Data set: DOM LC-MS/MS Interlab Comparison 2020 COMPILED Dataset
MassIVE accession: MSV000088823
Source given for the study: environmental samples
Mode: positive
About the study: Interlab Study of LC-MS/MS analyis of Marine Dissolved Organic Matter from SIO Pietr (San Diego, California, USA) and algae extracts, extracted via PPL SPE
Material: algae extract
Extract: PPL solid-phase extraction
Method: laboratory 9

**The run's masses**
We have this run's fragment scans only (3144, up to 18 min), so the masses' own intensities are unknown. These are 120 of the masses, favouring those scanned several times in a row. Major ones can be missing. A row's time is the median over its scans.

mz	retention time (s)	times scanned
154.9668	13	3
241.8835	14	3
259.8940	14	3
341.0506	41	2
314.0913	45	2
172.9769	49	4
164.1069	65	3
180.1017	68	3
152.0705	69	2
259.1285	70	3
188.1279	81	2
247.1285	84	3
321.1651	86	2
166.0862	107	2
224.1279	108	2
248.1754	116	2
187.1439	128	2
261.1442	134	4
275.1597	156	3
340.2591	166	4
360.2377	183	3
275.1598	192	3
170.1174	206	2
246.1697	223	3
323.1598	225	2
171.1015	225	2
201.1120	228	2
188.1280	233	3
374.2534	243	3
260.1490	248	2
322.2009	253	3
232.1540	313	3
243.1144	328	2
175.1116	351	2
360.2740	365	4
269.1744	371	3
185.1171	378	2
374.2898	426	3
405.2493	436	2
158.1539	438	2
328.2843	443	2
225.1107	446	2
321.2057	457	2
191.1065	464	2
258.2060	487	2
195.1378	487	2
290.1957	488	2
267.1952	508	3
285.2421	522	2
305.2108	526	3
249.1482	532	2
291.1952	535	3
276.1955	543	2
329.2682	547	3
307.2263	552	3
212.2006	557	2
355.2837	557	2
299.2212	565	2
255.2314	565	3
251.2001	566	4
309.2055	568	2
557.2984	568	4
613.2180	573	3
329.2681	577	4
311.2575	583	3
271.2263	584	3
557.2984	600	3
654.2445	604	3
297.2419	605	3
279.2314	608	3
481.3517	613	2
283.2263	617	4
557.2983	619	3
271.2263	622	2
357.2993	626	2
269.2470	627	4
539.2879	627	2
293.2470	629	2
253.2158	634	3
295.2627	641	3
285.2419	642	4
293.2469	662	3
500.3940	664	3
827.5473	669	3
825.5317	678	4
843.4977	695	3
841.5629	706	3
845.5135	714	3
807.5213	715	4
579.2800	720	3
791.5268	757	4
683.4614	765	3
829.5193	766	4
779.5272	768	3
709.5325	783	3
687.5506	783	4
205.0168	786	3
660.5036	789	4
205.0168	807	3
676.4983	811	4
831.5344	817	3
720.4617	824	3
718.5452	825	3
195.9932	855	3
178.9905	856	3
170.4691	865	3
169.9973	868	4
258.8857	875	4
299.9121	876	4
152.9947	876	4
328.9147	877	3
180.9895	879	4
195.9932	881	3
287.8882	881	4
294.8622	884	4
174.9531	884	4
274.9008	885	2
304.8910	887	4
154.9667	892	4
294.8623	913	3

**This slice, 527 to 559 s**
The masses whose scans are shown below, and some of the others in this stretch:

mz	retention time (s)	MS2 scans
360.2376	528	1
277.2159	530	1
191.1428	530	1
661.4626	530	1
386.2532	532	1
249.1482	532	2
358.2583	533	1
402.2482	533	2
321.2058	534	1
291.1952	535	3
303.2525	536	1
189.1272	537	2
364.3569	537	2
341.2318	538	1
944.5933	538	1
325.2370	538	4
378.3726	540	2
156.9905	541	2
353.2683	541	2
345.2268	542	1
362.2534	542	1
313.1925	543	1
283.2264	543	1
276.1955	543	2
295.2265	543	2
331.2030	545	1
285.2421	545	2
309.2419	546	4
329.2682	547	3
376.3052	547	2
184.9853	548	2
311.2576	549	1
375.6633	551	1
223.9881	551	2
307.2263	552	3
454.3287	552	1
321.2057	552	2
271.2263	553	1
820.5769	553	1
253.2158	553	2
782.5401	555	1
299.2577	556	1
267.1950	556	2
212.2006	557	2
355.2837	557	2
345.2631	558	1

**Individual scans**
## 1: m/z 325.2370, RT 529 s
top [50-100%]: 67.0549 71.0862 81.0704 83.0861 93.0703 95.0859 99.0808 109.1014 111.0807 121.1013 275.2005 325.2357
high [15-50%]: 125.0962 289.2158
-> Tentative: Protolichesterinic acid (C19H32O4, [M+H]+), C=C1C(=O)OC(CCCCCCCCCCCCC)C1C(=O)O, or a close isomer. Chain, branch and double-bond positions are not determined.
Annotated peaks: 67.0549 = C5H7+; 71.0862 = C5H11+; 81.0704 = C6H9+; 83.0861 = C6H11+; 93.0703 = C7H9+; 95.0859 = C7H11+; 109.1014 = C8H13+; 121.1013 = C9H13+; 289.2158 = C19H29O2+; 325.2357 = C19H33O4+ precursor

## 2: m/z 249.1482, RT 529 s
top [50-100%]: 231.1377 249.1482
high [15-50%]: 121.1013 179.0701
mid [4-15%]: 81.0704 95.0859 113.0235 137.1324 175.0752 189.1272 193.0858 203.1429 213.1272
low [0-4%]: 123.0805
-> Likely formula C15H20O3 ([M+H]+, ion C15H21O3+).
Annotated peaks: 81.0704 = C6H9+; 95.0859 = C7H11+; 113.0235 = C5H5O3+; 121.1013 = C9H13+; 137.1324 = C10H17+; 175.0752 = C11H11O2+; 179.0701 = C10H11O3+; 189.1272 = C13H17O+; 193.0858 = C11H13O3+; 203.1429 = C14H19O+; 213.1272 = C15H17O+; 231.1377 = C15H19O2+; 249.1482 = C15H21O3+ precursor

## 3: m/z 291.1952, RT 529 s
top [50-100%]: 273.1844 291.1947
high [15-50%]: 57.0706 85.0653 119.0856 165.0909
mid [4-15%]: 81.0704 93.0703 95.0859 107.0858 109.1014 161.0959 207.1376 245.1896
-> Ion formula C18H27O3+; adduct and structure open.
Annotated peaks: 57.0706 = C4H9+; 81.0704 = C6H9+; 85.0653 = C5H9O+; 93.0703 = C7H9+; 95.0859 = C7H11+; 107.0858 = C8H11+; 109.1014 = C8H13+; 119.0856 = C9H11+; 161.0959 = C11H13O+; 165.0909 = C10H13O2+; 207.1376 = C13H19O2+; 245.1896 = C17H25O+; 273.1844 = C18H25O2+; 291.1947 = C18H27O3+ precursor

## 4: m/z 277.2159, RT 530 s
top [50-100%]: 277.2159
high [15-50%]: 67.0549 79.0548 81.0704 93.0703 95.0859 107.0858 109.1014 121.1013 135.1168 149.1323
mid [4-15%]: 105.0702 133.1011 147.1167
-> Ion formula C18H29O2+; adduct and structure open.
Annotated peaks: 67.0549 = C5H7+; 79.0548 = C6H7+; 81.0704 = C6H9+; 93.0703 = C7H9+; 95.0859 = C7H11+; 105.0702 = C8H9+; 107.0858 = C8H11+; 109.1014 = C8H13+; 121.1013 = C9H13+; 133.1011 = C10H13+; 135.1168 = C10H15+; 147.1167 = C11H15+; 149.1323 = C11H17+; 277.2159 = C18H29O2+ precursor

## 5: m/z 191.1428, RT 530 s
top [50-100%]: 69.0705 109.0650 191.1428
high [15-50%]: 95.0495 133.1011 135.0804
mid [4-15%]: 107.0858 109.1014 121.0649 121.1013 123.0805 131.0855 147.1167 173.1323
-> Ion formula C13H19O+; adduct and structure open.
Ranked candidates for C13H18O [M+H]+: 4-(2,6,6-trimethylcyclohex-2-en-1-ylidene)but-3-en-2-one, CC(=O)C=C=C1C(C)=CCCC1(C)C, p=0.12; 4-(6,6-dimethyl-2-bicyclo[3.1.1]hept-2-enyl)but-3-en-2-one, CC(=O)C=CC1=CCC2CC1C2(C)C, p=0.08; not listed, p=0.80
Annotated peaks: 69.0705 = C5H9+; 95.0495 = C6H7O+; 107.0858 = C8H11+; 109.0650 = C7H9O+; 109.1014 = C8H13+; 121.0649 = C8H9O+; 121.1013 = C9H13+; 123.0805 = C8H11O+; 131.0855 = C10H11+; 133.1011 = C10H13+; 135.0804 = C9H11O+; 147.1167 = C11H15+; 173.1323 = C13H17+; 191.1428 = C13H19O+ precursor

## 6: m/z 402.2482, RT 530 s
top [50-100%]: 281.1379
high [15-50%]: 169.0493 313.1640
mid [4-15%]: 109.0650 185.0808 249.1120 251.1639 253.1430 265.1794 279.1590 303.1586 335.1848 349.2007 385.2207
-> Likely formula C20H32O7 ([M+NH4]+, ion C20H36NO7+). Much of the strong signal is not assigned to this ion.

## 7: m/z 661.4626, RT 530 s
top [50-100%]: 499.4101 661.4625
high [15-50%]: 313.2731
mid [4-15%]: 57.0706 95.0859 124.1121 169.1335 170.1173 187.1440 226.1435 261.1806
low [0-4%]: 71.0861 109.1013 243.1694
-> Precursor loses C6H10O5 to 499.4101. By mass alone: 170.1173 C9H16NO2+, 169.1335 C9H17N2O+, 124.1121 C8H14N+, 109.1013 C8H13+, 95.0859 C7H11+, 71.0861 C5H11+. Candidate ion formulas, none certain: C34H65N2O10+ 0.21.

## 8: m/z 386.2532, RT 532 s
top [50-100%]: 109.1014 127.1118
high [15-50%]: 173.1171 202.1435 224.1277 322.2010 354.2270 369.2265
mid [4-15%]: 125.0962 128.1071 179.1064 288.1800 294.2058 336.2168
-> Ion formula C20H36NO6+; adduct and structure open.
Annotated peaks: 109.1014 = C8H13+; 125.0962 = C8H13O+; 127.1118 = C8H15O+; 128.1071 = C7H14NO+; 173.1171 = C9H17O3+; 179.1064 = C11H15O2+; 202.1435 = C10H20NO3+; 224.1277 = C12H18NO3+; 288.1800 = C14H26NO5+; 294.2058 = C17H28NO3+; 322.2010 = C18H28NO4+; 336.2168 = C19H30NO4+; 354.2270 = C19H32NO5+; 369.2265 = C20H33O6+

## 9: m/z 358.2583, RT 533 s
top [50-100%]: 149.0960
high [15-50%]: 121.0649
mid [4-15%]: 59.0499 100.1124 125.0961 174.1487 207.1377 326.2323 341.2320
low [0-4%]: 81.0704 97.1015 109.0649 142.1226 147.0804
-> Ion formula C19H36NO5+; adduct and structure open. This scan alone may not settle the call.
Annotated peaks: 59.0499 = C3H7O+; 121.0649 = C8H9O+; 125.0961 = C8H13O+; 149.0960 = C10H13O+; 174.1487 = C9H20NO2+; 326.2323 = C18H32NO4+; 341.2320 = C19H33O5+

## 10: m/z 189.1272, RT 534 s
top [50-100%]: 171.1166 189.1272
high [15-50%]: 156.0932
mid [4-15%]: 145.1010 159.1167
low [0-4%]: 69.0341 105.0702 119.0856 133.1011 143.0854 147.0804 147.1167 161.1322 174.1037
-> Ion formula C13H17O+; adduct and structure open.
Annotated peaks: 145.1010 = C11H13+; 147.0804 = C10H11O+; 147.1167 = C11H15+; 156.0932 = C12H12+•; 159.1167 = C12H15+; 171.1166 = C13H15+; 189.1272 = C13H17O+ precursor

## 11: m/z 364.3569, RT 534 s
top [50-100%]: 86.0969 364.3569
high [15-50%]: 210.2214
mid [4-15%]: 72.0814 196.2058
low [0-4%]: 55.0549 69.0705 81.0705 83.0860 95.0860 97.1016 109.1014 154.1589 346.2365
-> Tentative composition C24H46NO+.
Annotated peaks: 69.0705 = C5H9+; 72.0814 = C4H10N+; 86.0969 = C5H12N+; 196.2058 = C13H26N+; 210.2214 = C14H28N+; 364.3569 = C24H46NO+ precursor

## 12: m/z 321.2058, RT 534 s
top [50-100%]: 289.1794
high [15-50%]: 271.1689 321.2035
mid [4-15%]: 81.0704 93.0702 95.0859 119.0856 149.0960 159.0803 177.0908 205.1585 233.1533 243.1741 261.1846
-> Likely formula C19H28O4 ([M+H]+, ion C19H29O4+).
Annotated peaks: 81.0704 = C6H9+; 93.0702 = C7H9+; 95.0859 = C7H11+; 119.0856 = C9H11+; 149.0960 = C10H13O+; 159.0803 = C11H11O+; 177.0908 = C11H13O2+; 205.1585 = C14H21O+; 233.1533 = C15H21O2+; 243.1741 = C17H23O+; 261.1846 = C17H25O2+; 271.1689 = C18H23O2+; 289.1794 = C18H25O3+; 321.2035 = C19H29O4+ precursor

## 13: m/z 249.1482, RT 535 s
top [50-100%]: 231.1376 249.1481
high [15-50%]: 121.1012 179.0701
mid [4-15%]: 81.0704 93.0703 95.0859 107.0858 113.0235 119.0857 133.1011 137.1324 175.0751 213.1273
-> Likely formula C15H20O3 ([M+H]+, ion C15H21O3+).
Annotated peaks: 81.0704 = C6H9+; 93.0703 = C7H9+; 95.0859 = C7H11+; 107.0858 = C8H11+; 113.0235 = C5H5O3+; 119.0857 = C9H11+; 121.1012 = C9H13+; 133.1011 = C10H13+; 137.1324 = C10H17+; 175.0751 = C11H11O2+; 179.0701 = C10H11O3+; 213.1273 = C15H17O+; 231.1376 = C15H19O2+; 249.1481 = C15H21O3+ precursor

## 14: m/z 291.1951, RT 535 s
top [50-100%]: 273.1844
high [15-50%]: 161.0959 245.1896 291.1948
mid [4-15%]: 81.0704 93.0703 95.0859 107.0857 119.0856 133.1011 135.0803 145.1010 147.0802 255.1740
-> Ion formula C18H27O3+; adduct and structure open.
Annotated peaks: 81.0704 = C6H9+; 93.0703 = C7H9+; 95.0859 = C7H11+; 107.0857 = C8H11+; 119.0856 = C9H11+; 133.1011 = C10H13+; 135.0803 = C9H11O+; 145.1010 = C11H13+; 147.0802 = C10H11O+; 161.0959 = C11H13O+; 245.1896 = C17H25O+; 255.1740 = C18H23O+; 273.1844 = C18H25O2+; 291.1948 = C18H27O3+ precursor

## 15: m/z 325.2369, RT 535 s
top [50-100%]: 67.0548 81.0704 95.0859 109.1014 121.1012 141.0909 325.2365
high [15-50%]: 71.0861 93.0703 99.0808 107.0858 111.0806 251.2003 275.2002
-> Tentatively the lipid MG 16:2;O (C19H34O5, [M+H-H2O]+).
Annotated peaks: 67.0548 = C5H7+; 71.0861 = C5H11+; 81.0704 = C6H9+; 93.0703 = C7H9+; 95.0859 = C7H11+; 99.0808 = C6H11O+; 107.0858 = C8H11+; 109.1014 = C8H13+; 111.0806 = C7H11O+; 121.1012 = C9H13+; 141.0909 = C8H13O2+; 251.2003 = C16H27O2+; 275.2002 = C18H27O2+; 325.2365 = C19H33O4+ precursor

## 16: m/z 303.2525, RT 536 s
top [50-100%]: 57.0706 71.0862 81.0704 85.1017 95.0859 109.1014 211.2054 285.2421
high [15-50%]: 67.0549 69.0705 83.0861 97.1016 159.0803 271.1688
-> Tentatively the lipid MG 14:0 (C17H34O4, [M+H]+).
Annotated peaks: 57.0706 = C4H9+; 67.0549 = C5H7+; 69.0705 = C5H9+; 71.0862 = C5H11+; 81.0704 = C6H9+; 83.0861 = C6H11+; 85.1017 = C6H13+; 95.0859 = C7H11+; 97.1016 = C7H13+; 109.1014 = C8H13+; 211.2054 = C14H27O+; 285.2421 = C17H33O3+

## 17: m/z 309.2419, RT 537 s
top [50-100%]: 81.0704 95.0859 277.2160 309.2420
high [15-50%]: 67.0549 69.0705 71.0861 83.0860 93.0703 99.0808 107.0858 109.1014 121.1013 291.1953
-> Level 3: related to FA 18:3;O, with +CH2 (+14.0157 Da). Likely C19H32O3, observed as [M+H]+. Likely change: one more CH2 (methylated form or homolog). The scaffold is a hypothesis.
Annotated peaks: 67.0549 = C5H7+; 69.0705 = C5H9+; 71.0861 = C5H11+; 81.0704 = C6H9+; 83.0860 = C6H11+; 93.0703 = C7H9+; 95.0859 = C7H11+; 99.0808 = C6H11O+; 107.0858 = C8H11+; 109.1014 = C8H13+; 121.1013 = C9H13+; 277.2160 = C18H29O2+; 309.2420 = C19H33O3+ precursor

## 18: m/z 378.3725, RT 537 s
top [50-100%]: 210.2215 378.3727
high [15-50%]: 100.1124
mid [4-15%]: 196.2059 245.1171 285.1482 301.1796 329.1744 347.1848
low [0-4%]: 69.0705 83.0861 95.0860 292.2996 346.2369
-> Tentative composition C25H48NO+.
Annotated peaks: 69.0705 = C5H9+; 83.0861 = C6H11+; 95.0860 = C7H11+; 100.1124 = C6H14N+; 196.2059 = C13H26N+; 210.2215 = C14H28N+; 292.2996 = C20H38N+; 378.3727 = C25H48NO+ precursor

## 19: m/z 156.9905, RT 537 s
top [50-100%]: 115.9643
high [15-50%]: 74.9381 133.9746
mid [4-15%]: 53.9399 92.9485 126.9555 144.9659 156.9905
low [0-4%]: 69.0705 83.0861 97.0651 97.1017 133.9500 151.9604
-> Likely inorganic or metal-containing ion.

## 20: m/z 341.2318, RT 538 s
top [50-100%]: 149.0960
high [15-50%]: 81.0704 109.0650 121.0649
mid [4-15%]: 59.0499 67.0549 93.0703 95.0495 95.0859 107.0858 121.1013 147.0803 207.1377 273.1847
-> Likely formula C19H32O5 ([M+H]+, ion C19H33O5+).
Annotated peaks: 59.0499 = C3H7O+; 67.0549 = C5H7+; 81.0704 = C6H9+; 93.0703 = C7H9+; 95.0495 = C6H7O+; 95.0859 = C7H11+; 107.0858 = C8H11+; 109.0650 = C7H9O+; 121.0649 = C8H9O+; 121.1013 = C9H13+; 147.0803 = C10H11O+; 149.0960 = C10H13O+; 207.1377 = C13H19O2+; 273.1847 = C18H25O2+

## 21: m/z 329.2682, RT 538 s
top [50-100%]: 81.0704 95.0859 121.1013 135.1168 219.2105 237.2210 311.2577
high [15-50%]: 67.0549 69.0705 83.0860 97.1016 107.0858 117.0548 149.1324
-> Likely formula C19H36O4 ([M+H]+, ion C19H37O4+).
Annotated peaks: 67.0549 = C5H7+; 69.0705 = C5H9+; 81.0704 = C6H9+; 83.0860 = C6H11+; 95.0859 = C7H11+; 97.1016 = C7H13+; 107.0858 = C8H11+; 117.0548 = C5H9O3+; 121.1013 = C9H13+; 135.1168 = C10H15+; 149.1324 = C11H17+; 219.2105 = C16H27+; 237.2210 = C16H29O+; 311.2577 = C19H35O3+

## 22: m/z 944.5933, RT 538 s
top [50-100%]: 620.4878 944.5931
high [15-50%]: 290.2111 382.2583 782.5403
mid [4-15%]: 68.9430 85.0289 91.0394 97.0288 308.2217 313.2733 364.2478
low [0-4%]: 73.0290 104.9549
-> Precursor loses C12H20O10 to 620.4878. By mass alone: 85.0289 C4H5O2+.

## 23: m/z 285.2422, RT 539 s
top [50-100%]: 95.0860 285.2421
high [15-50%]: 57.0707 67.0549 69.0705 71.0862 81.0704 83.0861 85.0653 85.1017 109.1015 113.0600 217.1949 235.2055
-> Ion formula C17H33O3+; adduct and structure open.
Annotated peaks: 57.0707 = C4H9+; 67.0549 = C5H7+; 69.0705 = C5H9+; 71.0862 = C5H11+; 81.0704 = C6H9+; 83.0861 = C6H11+; 85.0653 = C5H9O+; 85.1017 = C6H13+; 95.0860 = C7H11+; 109.1015 = C8H13+; 113.0600 = C6H9O2+; 217.1949 = C16H25+; 235.2055 = C16H27O+; 285.2421 = C17H33O3+ precursor

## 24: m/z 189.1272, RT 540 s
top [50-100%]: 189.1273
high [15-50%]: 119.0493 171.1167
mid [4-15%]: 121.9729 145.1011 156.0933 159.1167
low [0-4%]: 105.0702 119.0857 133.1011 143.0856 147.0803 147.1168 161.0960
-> Ion formula C13H17O+; adduct and structure open.
Annotated peaks: 105.0702 = C8H9+; 119.0493 = C8H7O+; 119.0857 = C9H11+; 133.1011 = C10H13+; 143.0856 = C11H11+; 145.1011 = C11H13+; 147.0803 = C10H11O+; 147.1168 = C11H15+; 156.0933 = C12H12+•; 159.1167 = C12H15+; 161.0960 = C11H13O+; 171.1167 = C13H15+; 189.1273 = C13H17O+ precursor

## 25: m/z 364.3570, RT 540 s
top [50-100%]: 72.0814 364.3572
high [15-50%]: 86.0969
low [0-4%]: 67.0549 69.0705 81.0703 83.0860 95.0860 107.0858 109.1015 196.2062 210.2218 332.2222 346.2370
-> Ion formula C24H46NO+; adduct and structure open.
Ranked candidates for C24H47NO2 [M+H-H2O]+: 3-methyl-2-[[(Z)-octadec-9-enyl]amino]pentanoic acid, CCCCCCCCC=CCCCCCCCCNC(C(=O)O)C(C)CC, p=0.08; 4-methyl-2-[[(Z)-octadec-9-enyl]amino]pentanoic acid, CCCCCCCCC=CCCCCCCCCNC(CC(C)C)C(=O)O, p=0.05; not listed, p=0.87
Annotated peaks: 72.0814 = C4H10N+; 86.0969 = C5H12N+; 364.3572 = C24H46NO+ precursor

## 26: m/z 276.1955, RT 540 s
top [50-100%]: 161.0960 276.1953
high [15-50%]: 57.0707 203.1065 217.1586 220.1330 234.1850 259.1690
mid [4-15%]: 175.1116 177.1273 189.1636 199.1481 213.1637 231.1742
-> Ion formula C17H26NO2+; adduct and structure open.
Annotated peaks: 57.0707 = C4H9+; 161.0960 = C11H13O+; 175.1116 = C12H15O+; 177.1273 = C12H17O+; 189.1636 = C14H21+; 199.1481 = C15H19+; 203.1065 = C13H15O2+; 213.1637 = C16H21+; 217.1586 = C15H21O+; 220.1330 = C13H18NO2+; 231.1742 = C16H23O+; 234.1850 = C15H24NO+; 259.1690 = C17H23O2+; 276.1953 = C17H26NO2+ precursor

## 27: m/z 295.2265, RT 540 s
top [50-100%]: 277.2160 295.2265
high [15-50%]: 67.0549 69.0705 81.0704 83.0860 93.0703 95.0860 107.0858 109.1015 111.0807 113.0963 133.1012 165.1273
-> Ion formula C18H31O3+; adduct and structure open.
Annotated peaks: 67.0549 = C5H7+; 69.0705 = C5H9+; 81.0704 = C6H9+; 83.0860 = C6H11+; 93.0703 = C7H9+; 95.0860 = C7H11+; 107.0858 = C8H11+; 109.1015 = C8H13+; 111.0807 = C7H11O+; 113.0963 = C7H13O+; 133.1012 = C10H13+; 165.1273 = C11H17O+; 277.2160 = C18H29O2+; 295.2265 = C18H31O3+ precursor

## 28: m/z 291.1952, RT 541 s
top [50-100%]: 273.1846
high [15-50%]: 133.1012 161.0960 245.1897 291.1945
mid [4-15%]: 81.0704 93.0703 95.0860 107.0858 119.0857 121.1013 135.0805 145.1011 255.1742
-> Ion formula C18H27O3+; adduct and structure open.
Annotated peaks: 81.0704 = C6H9+; 93.0703 = C7H9+; 95.0860 = C7H11+; 107.0858 = C8H11+; 119.0857 = C9H11+; 121.1013 = C9H13+; 133.1012 = C10H13+; 135.0805 = C9H11O+; 145.1011 = C11H13+; 161.0960 = C11H13O+; 245.1897 = C17H25O+; 255.1742 = C18H23O+; 273.1846 = C18H25O2+; 291.1945 = C18H27O3+ precursor

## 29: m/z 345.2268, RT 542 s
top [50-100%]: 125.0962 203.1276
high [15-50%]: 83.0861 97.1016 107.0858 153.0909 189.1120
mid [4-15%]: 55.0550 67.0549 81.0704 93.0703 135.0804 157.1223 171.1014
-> Likely formula C18H32O6 ([M+H]+, ion C18H33O6+).
Annotated peaks: 55.0550 = C4H7+; 67.0549 = C5H7+; 81.0704 = C6H9+; 83.0861 = C6H11+; 93.0703 = C7H9+; 97.1016 = C7H13+; 107.0858 = C8H11+; 125.0962 = C8H13O+; 135.0804 = C9H11O+; 153.0909 = C9H13O2+; 157.1223 = C9H17O2+; 171.1014 = C9H15O3+; 189.1120 = C9H17O4+; 203.1276 = C10H19O4+

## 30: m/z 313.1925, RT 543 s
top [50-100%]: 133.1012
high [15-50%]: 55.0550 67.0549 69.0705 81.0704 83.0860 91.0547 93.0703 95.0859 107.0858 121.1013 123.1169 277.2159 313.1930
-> Precursor loses HCl to 277.2159. By mass alone: 133.1012 C10H13+, 123.1169 C9H15+, 121.1013 C9H13+, 107.0858 C8H11+, 95.0859 C7H11+, 93.0703 C7H9+, 91.0547 C7H7+, 83.0860 C6H11+, 81.0704 C6H9+. Commonly read as 91.0547 (benzyl or tropylium), though other structures fit. Candidate ion formulas, none certain: C17H30O3P+ 0.11.

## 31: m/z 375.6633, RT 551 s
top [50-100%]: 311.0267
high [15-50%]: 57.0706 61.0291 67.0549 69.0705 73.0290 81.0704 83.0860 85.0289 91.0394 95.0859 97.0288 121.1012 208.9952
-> By mass alone: 121.1012 C9H13+, 97.0288 C5H5O2+, 95.0859 C7H11+, 91.0394 C3H7O3+, 85.0289 C4H5O2+, 83.0860 C6H11+, 81.0704 C6H9+, 73.0290 C3H5O2+.

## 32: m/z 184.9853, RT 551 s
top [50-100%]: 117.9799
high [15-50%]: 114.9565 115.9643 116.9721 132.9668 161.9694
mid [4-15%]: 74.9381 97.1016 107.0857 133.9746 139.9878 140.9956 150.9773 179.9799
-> Likely inorganic or metal-containing ion.

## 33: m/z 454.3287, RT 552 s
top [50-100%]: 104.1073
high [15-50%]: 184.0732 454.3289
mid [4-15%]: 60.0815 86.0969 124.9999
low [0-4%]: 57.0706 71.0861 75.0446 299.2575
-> Probably LPC O-14:0, C22H48NO6P, as [M+H]+.
Annotated peaks: 60.0815 = C3H10N+; 86.0969 = C5H12N+; 104.1073 = C5H14NO+; 124.9999 = C2H6O4P+; 184.0732 = C5H15NO4P+; 454.3289 = C22H49NO6P+ precursor

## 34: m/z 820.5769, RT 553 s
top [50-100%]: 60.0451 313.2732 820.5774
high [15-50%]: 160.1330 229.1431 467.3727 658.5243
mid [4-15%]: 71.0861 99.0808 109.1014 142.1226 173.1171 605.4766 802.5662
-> Precursor loses C6H10O5 to 658.5243. By mass alone: 173.1171 C9H17O3+, 160.1330 C8H18NO2+, 142.1226 C8H16NO+, 109.1014 C8H13+, 99.0808 C6H11O+.

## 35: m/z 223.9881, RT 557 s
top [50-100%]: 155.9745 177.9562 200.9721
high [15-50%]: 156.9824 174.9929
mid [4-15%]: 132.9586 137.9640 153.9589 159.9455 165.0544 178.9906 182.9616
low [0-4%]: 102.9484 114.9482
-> Likely inorganic or metal-containing ion.

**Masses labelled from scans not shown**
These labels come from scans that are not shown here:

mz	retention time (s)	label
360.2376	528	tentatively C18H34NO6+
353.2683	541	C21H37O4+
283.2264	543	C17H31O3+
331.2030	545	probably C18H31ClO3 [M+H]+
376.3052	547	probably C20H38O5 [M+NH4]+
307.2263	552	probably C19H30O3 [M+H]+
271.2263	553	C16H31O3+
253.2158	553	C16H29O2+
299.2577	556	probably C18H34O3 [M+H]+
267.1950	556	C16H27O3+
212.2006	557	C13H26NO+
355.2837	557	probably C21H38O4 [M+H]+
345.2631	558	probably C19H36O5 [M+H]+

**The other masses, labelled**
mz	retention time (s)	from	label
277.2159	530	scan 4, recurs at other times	C18H29O2+ (perhaps background, or a peak's tail)
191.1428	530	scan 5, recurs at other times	C13H19O+ (perhaps background, or a peak's tail)
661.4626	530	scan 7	no label
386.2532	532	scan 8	C20H36NO6+
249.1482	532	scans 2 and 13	probably C15H20O3 [M+H]+
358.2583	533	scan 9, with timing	probably [M+NH4]+ of the molecule that gives 341.2318 (C19H32O5)
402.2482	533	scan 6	probably C20H32O7 [M+NH4]+ (the spectrum may be mixed)
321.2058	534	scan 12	probably C19H28O4 [M+H]+
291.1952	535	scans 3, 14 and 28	C18H27O3+
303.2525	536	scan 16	tentatively MG 14:0, C17H34O4 [M+H]+
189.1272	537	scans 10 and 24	C13H17O+
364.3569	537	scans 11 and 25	tentatively C24H46NO+
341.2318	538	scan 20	probably C19H32O5 [M+H]+
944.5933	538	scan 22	no label
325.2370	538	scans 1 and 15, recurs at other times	tentatively Protolichesterinic acid or an isomer, C19H32O4 [M+H]+ (perhaps background, or a peak's tail)
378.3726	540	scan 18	tentatively C25H48NO+
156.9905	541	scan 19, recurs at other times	probably an inorganic or metal-containing ion (perhaps background, or a peak's tail)
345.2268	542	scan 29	probably C18H32O6 [M+H]+
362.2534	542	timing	probably [M+NH4]+ of the molecule that gives 345.2268 (C18H32O6)
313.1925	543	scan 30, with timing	probably [M+H-H2O]+ of the molecule that gives 331.2030 (C18H31ClO3)
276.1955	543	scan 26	C17H26NO2+
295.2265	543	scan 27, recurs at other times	C18H31O3+ (perhaps background, or a peak's tail)
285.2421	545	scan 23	C17H33O3+
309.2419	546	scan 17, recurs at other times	probably C19H32O3 [M+H]+ (perhaps background, or a peak's tail)
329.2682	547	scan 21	probably C19H36O4 [M+H]+
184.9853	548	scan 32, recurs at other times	probably an inorganic or metal-containing ion (perhaps background, or a peak's tail)
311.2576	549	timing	probably [M+H-H2O]+ of the molecule that gives 329.2682 (C19H36O4)
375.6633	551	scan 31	no label
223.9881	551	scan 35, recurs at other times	probably an inorganic or metal-containing ion (perhaps background, or a peak's tail)
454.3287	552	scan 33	likely LPC O-14:0, C22H48NO6P [M+H]+
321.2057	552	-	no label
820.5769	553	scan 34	no label
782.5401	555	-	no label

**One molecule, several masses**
- At 538 s, 2 masses probably come from one molecule, C19H32O5: 341.2318 [M+H]+ and 358.2583 [M+NH4]+.
- At 542 s, 2 masses probably come from one molecule, C18H32O6: 345.2268 [M+H]+ and 362.2534 [M+NH4]+.
- At 545 s, 2 masses probably come from one molecule, C18H31ClO3: 331.2030 [M+H]+ and 313.1925 [M+H-H2O]+.
- At 547 s, 2 masses probably come from one molecule, C19H36O4: 329.2682 [M+H]+ and 311.2576 [M+H-H2O]+.